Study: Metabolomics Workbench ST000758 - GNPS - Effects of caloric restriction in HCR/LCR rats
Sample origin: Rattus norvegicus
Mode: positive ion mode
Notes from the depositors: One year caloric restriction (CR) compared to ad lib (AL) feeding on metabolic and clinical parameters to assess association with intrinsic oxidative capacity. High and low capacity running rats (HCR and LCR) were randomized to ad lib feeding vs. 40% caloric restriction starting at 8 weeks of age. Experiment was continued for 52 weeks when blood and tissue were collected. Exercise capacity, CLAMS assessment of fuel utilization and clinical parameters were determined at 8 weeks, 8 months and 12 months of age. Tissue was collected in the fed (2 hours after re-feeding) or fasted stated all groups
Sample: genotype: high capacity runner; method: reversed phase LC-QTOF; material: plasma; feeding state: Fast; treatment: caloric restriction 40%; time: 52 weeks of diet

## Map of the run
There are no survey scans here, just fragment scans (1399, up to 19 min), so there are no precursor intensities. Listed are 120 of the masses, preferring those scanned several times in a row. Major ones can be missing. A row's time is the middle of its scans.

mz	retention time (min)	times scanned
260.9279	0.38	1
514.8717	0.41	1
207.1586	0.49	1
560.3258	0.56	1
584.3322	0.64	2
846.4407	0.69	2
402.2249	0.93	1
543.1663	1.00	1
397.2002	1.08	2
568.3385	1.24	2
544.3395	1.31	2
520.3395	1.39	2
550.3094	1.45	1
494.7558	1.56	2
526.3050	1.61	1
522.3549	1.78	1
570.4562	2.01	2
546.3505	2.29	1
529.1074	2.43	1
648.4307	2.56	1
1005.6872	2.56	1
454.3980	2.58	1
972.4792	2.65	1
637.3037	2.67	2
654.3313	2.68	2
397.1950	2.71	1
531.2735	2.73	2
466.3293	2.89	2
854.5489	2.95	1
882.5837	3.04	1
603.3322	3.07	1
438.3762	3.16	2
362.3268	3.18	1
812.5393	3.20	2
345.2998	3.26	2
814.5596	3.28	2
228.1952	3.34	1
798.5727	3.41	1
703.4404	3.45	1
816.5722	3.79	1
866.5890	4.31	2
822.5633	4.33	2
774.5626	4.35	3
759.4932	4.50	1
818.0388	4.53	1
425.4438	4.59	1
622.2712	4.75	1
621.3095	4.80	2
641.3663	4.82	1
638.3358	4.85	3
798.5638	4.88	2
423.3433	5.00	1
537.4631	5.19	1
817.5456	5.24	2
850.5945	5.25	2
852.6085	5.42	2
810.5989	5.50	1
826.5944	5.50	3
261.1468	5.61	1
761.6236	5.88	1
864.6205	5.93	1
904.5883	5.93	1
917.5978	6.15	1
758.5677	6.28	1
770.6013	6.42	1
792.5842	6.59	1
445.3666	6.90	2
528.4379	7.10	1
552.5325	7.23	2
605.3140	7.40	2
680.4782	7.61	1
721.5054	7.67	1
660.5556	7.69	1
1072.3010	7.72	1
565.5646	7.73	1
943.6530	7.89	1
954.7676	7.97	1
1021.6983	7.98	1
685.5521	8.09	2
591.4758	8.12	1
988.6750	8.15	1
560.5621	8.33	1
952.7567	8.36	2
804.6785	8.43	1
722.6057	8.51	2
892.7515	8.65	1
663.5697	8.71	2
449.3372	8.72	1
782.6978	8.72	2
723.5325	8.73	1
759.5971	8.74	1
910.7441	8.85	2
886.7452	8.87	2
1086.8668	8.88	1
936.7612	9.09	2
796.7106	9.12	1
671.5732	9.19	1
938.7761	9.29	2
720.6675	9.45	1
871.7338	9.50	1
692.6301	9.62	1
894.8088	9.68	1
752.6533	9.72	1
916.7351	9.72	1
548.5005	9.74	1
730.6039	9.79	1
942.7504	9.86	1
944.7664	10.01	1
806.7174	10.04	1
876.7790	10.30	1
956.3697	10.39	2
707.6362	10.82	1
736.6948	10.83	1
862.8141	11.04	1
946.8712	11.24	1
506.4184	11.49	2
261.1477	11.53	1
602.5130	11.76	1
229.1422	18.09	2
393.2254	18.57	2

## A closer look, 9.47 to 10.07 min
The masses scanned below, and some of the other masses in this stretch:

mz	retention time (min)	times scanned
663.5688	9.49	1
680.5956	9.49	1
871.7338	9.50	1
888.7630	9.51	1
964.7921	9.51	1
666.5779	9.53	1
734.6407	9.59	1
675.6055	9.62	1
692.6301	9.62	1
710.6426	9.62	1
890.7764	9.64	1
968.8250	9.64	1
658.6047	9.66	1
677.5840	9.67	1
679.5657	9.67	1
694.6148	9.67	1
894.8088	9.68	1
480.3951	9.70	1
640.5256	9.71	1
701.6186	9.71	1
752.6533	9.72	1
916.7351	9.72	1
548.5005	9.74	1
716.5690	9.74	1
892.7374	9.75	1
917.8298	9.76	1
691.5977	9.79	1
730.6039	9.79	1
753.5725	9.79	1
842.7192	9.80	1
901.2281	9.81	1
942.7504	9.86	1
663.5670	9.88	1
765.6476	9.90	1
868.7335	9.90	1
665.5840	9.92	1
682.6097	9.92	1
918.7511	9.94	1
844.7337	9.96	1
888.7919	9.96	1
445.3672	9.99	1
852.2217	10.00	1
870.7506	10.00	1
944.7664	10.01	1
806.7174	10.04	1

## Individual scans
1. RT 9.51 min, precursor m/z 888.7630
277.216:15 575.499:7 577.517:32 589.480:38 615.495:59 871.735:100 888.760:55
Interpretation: Ion C55H102NO7+, likely [M+NH4]+ of C55H98O7; structure open. Class: Glycerolipids.
Annotated peaks: 888.760: C55H102NO7+ (precursor); 871.735: C55H99O7+; 615.495: C39H67O5+; 589.480: C37H65O5+; 577.517: C37H69O4+; 277.216: C18H29O2+

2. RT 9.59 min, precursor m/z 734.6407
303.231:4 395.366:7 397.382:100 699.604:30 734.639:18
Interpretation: Ion C49H84NO3+, likely [M+NH4]+ of C49H80O3; structure open.
Ranked candidates for C49H80O3 [M+NH4]+: CCCCCC=CCC=CCC=CC=CC(O)CCCC(=O)OC1CCC2(C)C(=CCC3C2CCC2(C)C(C(C)CCC(CC)C(C)C)CCC32)C1 (in silico) 6%; CCCCCC(O)C=CC=CCC=CCC=CCCCC(=O)OC1CCC2(C)C(=CCC3C2CCC2(C)C(C(C)CCC(CC)C(C)C)CCC32)C1 (in silico) 4%; something else 90%
Annotated peaks: 734.639: C49H84NO3+ (precursor); 699.604: C49H79O2+; 397.382: C29H49+; 395.366: C29H47+; 303.231: C20H31O2+

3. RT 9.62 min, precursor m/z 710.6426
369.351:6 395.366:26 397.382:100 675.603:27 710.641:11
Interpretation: Ion C47H84NO3+, likely [M+NH4]+ of C47H80O3; structure open.
Ranked candidates for C47H80O3 [M+NH4]+: CCC=CCC=CCC=CCCCCCCCC(=O)OC1(O)CCCC2CCC3C4CCC(C(C)CCC(CC)C(C)C)C4(C)CCC3C21C 7%; CCCCCC=CC=CC(O)CCCCCCCC(=O)OC1CCC2(C)C(=CCC3C2CCC2(C)C(C(C)CCC(CC)C(C)C)CCC32)C1 (in silico) 6%; CCCCCC(O)C=CC=CCCCCCCCC(=O)OC1CCC2(C)C(=CCC3C2CCC2(C)C(C(C)CCC(CC)C(C)C)CCC32)C1 (in silico) 5%; CCCCCC1OC1CC=CCCCCCCCC(=O)OC1CCC2(C)C(=CCC3C2CCC2(C)C(C(C)CCC(CC)C(C)C)CCC32)C1 (in silico) 4%; something else 78%
Annotated peaks: 710.641: C47H84NO3+ (precursor); 675.603: C47H79O2+; 397.382: C29H49+; 395.366: C29H47+; 369.351: C27H45+

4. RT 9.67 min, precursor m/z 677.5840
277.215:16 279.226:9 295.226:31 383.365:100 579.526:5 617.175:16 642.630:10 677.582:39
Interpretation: Ion C46H77O3+, likely [M+H]+ of C46H76O3; structure open.
Ranked candidates for C46H76O3 [M+H]+: CCCCCc1oc(CCCCCCC(=O)OC2CCC3(C)C(=CCC4C3CCC3(C)C(C(C)CCCCC(C)C)CCC43)C2)c(C)c1C (in silico) 7%; CCCCCC(=O)C=CC=CCCCCCCCC(=O)OC1CCC2(C)C(=CCC3C2CCC2(C)C(C(C)CCCCC(C)C)CCC32)C1 (in silico) 3%; something else 90%
Annotated peaks: 677.582: C46H77O3+ (precursor); 383.365: C28H47+; 295.226: C18H31O3+; 277.215: C18H29O2+

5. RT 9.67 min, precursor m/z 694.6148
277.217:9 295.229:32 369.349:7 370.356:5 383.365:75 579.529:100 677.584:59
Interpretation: Appears at about the same time as scan 4, and together they fit one molecule, C46H76O3, as [M+H]+ there and [M+NH4]+ here. That would make the ion C46H80NO3+.
Ranked candidates for C46H76O3 [M+NH4]+: CCCCCc1oc(CCCCCCC(=O)OC2CCC3(C)C(=CCC4C3CCC3(C)C(C(C)CCCCC(C)C)CCC43)C2)c(C)c1C (in silico) 11%; CCCCCCc1cc(C)c(CCCCCCC(=O)OC2CCC3(C)C(=CCC4C3CCC3(C)C(C(C)CCCCC(C)C)CCC43)C2)o1 (in silico) 4%; something else 85%
Annotated peaks: 677.584: C46H77O3+; 383.365: C28H47+; 369.349: C27H45+; 295.229: C18H31O3+; 277.217: C18H29O2+

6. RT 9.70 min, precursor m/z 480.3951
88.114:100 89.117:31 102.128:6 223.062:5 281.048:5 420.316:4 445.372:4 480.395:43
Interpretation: Fragments with one fitting formula: 102.128 C6H16N+, 88.114 C5H14N+.

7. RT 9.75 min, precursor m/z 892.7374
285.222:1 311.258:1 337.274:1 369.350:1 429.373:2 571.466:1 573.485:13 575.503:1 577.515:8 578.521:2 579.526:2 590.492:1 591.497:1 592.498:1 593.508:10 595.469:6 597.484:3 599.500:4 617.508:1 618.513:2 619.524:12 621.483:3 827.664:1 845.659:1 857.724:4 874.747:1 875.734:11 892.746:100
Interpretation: The ion is C57H98NO6+.
Annotated peaks: 892.746: C57H98NO6+ (precursor); 618.513: C38H68NO5+; 599.500: C39H67O4+; 597.484: C39H65O4+; 595.469: C39H63O4+; 592.498: C36H66NO5+; 591.497: C37H67O5+; 590.492: C40H64NO2+; 575.503: C37H67O4+; 573.485: C37H65O4+; 429.373: C29H49O2+; 369.350: C27H45+; 337.274: C21H37O3+; 311.258: C19H35O3+; 285.222: C20H29O+

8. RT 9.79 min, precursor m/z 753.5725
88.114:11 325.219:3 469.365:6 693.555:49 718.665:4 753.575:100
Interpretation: Precursor loses C2H4O2 to 693.555. Fragments with one fitting formula: 88.114 C5H14N+. Formula candidates: C46H77N2O6+ 0.27.

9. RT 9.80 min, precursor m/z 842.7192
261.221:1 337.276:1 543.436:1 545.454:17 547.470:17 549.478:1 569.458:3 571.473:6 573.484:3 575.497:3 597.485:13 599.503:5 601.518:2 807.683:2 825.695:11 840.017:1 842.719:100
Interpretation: triacylglycerol; TG 50:5; C53H92O6; [M+NH4]+.
Annotated peaks: 842.719: C53H96NO6+ (precursor); 825.695: C53H93O6+; 807.683: C53H91O5+; 601.518: C39H69O4+; 599.503: C39H67O4+; 597.485: C39H65O4+; 573.484: C37H65O4+; 571.473: C37H63O4+; 569.458: C37H61O4+; 547.470: C35H63O4+; 545.454: C35H61O4+; 337.276: C21H37O3+; 261.221: C18H29O+

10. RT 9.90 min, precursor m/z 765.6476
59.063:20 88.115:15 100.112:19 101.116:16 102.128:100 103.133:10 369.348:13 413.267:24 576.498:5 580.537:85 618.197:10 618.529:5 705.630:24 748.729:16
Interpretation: Precursor loses C2H4O2 to 705.630. Fragments with one fitting formula: 102.128 C6H16N+, 100.112 C6H14N+.

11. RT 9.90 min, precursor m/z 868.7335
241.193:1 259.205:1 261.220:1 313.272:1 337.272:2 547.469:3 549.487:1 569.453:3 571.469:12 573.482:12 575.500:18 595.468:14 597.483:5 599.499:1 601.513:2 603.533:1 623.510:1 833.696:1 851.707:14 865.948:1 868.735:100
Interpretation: The ion is C55H98NO6+.
Annotated peaks: 868.735: C55H98NO6+ (precursor); 851.707: C55H95O6+; 833.696: C55H93O5+; 623.510: C41H67O4+; 603.533: C39H71O4+; 595.468: C39H63O4+; 575.500: C37H67O4+; 571.469: C37H63O4+; 569.453: C37H61O4+; 549.487: C35H65O4+; 547.469: C35H63O4+; 337.272: C21H37O3+; 313.272: C19H37O3+; 261.220: C18H29O+; 259.205: C18H27O+

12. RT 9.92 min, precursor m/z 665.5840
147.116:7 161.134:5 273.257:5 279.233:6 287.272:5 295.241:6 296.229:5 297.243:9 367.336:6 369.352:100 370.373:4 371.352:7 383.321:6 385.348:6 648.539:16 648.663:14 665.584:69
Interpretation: Lipid CE 18:2;O (C45H76O3, [M+H]+); chains and positions are not fixed.
Annotated peaks: 665.584: C45H77O3+ (precursor); 385.348: C27H45O+; 371.352: C23H47O3+; 369.352: C27H45+; 367.336: C27H43+; 297.243: C18H33O3+; 295.241: C22H31+; 287.272: C21H35+; 279.233: C18H31O2+; 273.257: C20H33+; 161.134: C12H17+; 147.116: C11H15+

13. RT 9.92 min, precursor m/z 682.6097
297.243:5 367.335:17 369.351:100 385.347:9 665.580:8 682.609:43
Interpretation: Appears at about the same time as scan 12, and together they fit one molecule, C45H76O3, as [M+H]+ there and [M+NH4]+ here. Lipid CE 18:2;O (C45H76O3, [M+NH4]+); chains and positions are not fixed.
Annotated peaks: 682.609: C45H80NO3+ (precursor); 385.347: C27H45O+; 369.351: C27H45+; 367.335: C27H43+; 297.243: C18H33O3+

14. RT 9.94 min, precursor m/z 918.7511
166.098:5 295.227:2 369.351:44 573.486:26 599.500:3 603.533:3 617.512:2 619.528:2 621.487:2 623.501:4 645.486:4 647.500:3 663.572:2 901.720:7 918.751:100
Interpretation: triacylglycerol; TG 56:9; C59H96O6; [M+NH4]+.
Annotated peaks: 918.751: C59H100NO6+ (precursor); 663.572: C45H75O3+; 647.500: C43H67O4+; 645.486: C43H65O4+; 623.501: C41H67O4+; 621.487: C41H65O4+; 619.528: C39H71O5+; 617.512: C39H69O5+; 603.533: C39H71O4+; 599.500: C39H67O4+; 573.486: C37H65O4+; 369.351: C27H45+; 295.227: C18H31O3+

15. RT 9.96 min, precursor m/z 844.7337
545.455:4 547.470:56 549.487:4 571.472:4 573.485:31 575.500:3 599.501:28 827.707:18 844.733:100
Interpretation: triacylglycerol; TG 50:4; C53H94O6; [M+NH4]+.
Annotated peaks: 844.733: C53H98NO6+ (precursor); 827.707: C53H95O6+; 599.501: C39H67O4+; 575.500: C37H67O4+; 573.485: C37H65O4+; 571.472: C37H63O4+; 549.487: C35H65O4+; 547.470: C35H63O4+; 545.455: C35H61O4+

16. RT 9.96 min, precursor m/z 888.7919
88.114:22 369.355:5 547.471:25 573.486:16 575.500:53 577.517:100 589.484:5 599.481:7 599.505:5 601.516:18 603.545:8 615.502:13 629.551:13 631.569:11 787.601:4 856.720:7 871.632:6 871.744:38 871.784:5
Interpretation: The ion is C56H106NO6+.
Annotated peaks: 871.784: C56H103O6+; 631.569: C41H75O4+; 629.551: C41H73O4+; 601.516: C39H69O4+; 589.484: C37H65O5+; 577.517: C37H69O4+; 575.500: C37H67O4+; 573.486: C37H65O4+; 547.471: C35H63O4+; 369.355: C27H45+

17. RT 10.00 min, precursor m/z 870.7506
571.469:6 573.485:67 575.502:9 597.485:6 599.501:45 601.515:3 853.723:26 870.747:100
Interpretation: [M+NH4]+ of TG 52:5, C55H96O6 (rule-based lipid annotation).
Annotated peaks: 870.747: C55H100NO6+ (precursor); 853.723: C55H97O6+; 601.515: C39H69O4+; 599.501: C39H67O4+; 597.485: C39H65O4+; 575.502: C37H67O4+; 573.485: C37H65O4+; 571.469: C37H63O4+

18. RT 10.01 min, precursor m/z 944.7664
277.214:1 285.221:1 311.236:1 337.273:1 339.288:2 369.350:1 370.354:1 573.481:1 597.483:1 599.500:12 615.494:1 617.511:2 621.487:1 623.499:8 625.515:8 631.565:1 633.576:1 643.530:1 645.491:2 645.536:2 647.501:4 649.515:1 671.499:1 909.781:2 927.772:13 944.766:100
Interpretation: The ion is C61H102NO6+.
Annotated peaks: 944.766: C61H102NO6+ (precursor); 671.499: C45H67O4+; 649.515: C43H69O4+; 647.501: C43H67O4+; 645.491: C43H65O4+; 643.530: C41H71O5+; 631.565: C41H75O4+; 625.515: C41H69O4+; 621.487: C41H65O4+; 617.511: C39H69O5+; 599.500: C39H67O4+; 369.350: C27H45+; 339.288: C21H39O3+; 337.273: C21H37O3+; 311.236: C22H31O+; 285.221: C20H29O+; 277.214: C18H29O2+

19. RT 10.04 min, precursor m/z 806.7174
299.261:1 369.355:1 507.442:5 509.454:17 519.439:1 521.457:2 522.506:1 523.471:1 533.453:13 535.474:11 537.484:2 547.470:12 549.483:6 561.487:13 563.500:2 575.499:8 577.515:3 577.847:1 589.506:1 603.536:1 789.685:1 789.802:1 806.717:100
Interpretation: [M+NH4]+ of TG 47:2, C50H92O6 (rule-based lipid annotation).
Annotated peaks: 806.717: C50H96NO6+ (precursor); 603.536: C39H71O4+; 563.500: C36H67O4+; 561.487: C36H65O4+; 547.470: C35H63O4+; 537.484: C34H65O4+; 535.474: C34H63O4+; 523.471: C33H63O4+; 521.457: C33H61O4+; 519.439: C33H59O4+; 509.454: C32H61O4+; 507.442: C32H59O4+; 369.355: C27H45+

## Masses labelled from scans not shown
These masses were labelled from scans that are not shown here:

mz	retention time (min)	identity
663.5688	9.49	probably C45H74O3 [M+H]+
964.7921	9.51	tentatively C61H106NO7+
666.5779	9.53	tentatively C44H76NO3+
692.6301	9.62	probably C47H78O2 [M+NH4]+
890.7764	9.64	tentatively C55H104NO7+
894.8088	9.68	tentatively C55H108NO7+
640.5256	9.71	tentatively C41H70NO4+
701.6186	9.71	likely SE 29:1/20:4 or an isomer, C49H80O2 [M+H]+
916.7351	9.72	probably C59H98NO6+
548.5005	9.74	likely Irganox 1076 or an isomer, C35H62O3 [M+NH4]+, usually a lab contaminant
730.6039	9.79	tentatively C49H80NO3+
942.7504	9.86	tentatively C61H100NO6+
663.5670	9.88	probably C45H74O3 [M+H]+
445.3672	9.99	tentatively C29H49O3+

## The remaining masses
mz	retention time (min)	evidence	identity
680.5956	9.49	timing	probably [M+NH4]+ of the molecule that gives 663.5688 (C45H74O3)
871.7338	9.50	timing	probably [M+H]+ of the molecule that gives 888.7630 (C55H98O7)
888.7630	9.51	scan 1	probably C55H98O7 [M+NH4]+
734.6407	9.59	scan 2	probably C49H80O3 [M+NH4]+
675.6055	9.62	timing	probably [M+H-H2O]+ of the molecule that gives 710.6426 (C47H80O3)
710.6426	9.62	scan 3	probably C47H80O3 [M+NH4]+
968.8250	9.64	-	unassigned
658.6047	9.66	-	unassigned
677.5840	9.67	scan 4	probably C46H76O3 [M+H]+
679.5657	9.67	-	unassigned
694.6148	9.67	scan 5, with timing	probably [M+NH4]+ of the molecule that gives 677.5840 (C46H76O3)
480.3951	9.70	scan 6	unassigned
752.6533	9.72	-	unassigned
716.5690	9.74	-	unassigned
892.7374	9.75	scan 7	C57H98NO6+
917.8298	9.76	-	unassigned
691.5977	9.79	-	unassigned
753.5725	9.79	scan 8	unassigned
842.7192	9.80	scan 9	TG 50:5, C53H92O6 [M+NH4]+
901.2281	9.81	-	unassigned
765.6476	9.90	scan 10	unassigned
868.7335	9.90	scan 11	C55H98NO6+
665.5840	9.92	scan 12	CE 18:2;O, C45H76O3 [M+H]+
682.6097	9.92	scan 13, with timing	probably [M+NH4]+ of the molecule that gives 665.5840 (CE 18:2;O)
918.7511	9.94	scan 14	TG 56:9, C59H96O6 [M+NH4]+
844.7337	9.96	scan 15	TG 50:4, C53H94O6 [M+NH4]+
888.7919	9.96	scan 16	C56H106NO6+
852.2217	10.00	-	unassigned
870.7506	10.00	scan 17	TG 52:5, C55H96O6 [M+NH4]+
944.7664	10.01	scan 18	C61H102NO6+
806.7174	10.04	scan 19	TG 47:2, C50H92O6 [M+NH4]+

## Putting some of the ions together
- At 9.49 min, 2 masses probably come from one molecule, C45H74O3: 663.5688 [M+H]+ and 680.5956 [M+NH4]+.
- At 9.51 min, 2 masses probably come from one molecule, C55H98O7: 888.7630 [M+NH4]+ and 871.7338 [M+H]+.
- At 9.62 min, 2 masses probably come from one molecule, C47H80O3: 710.6426 [M+NH4]+ and 675.6055 [M+H-H2O]+.
- At 9.67 min, 2 masses probably come from one molecule, C46H76O3: 677.5840 [M+H]+ and 694.6148 [M+NH4]+.
- At 9.92 min, 2 masses probably come from one molecule, CE 18:2;O (C45H76O3): 665.5840 [M+H]+ and 682.6097 [M+NH4]+.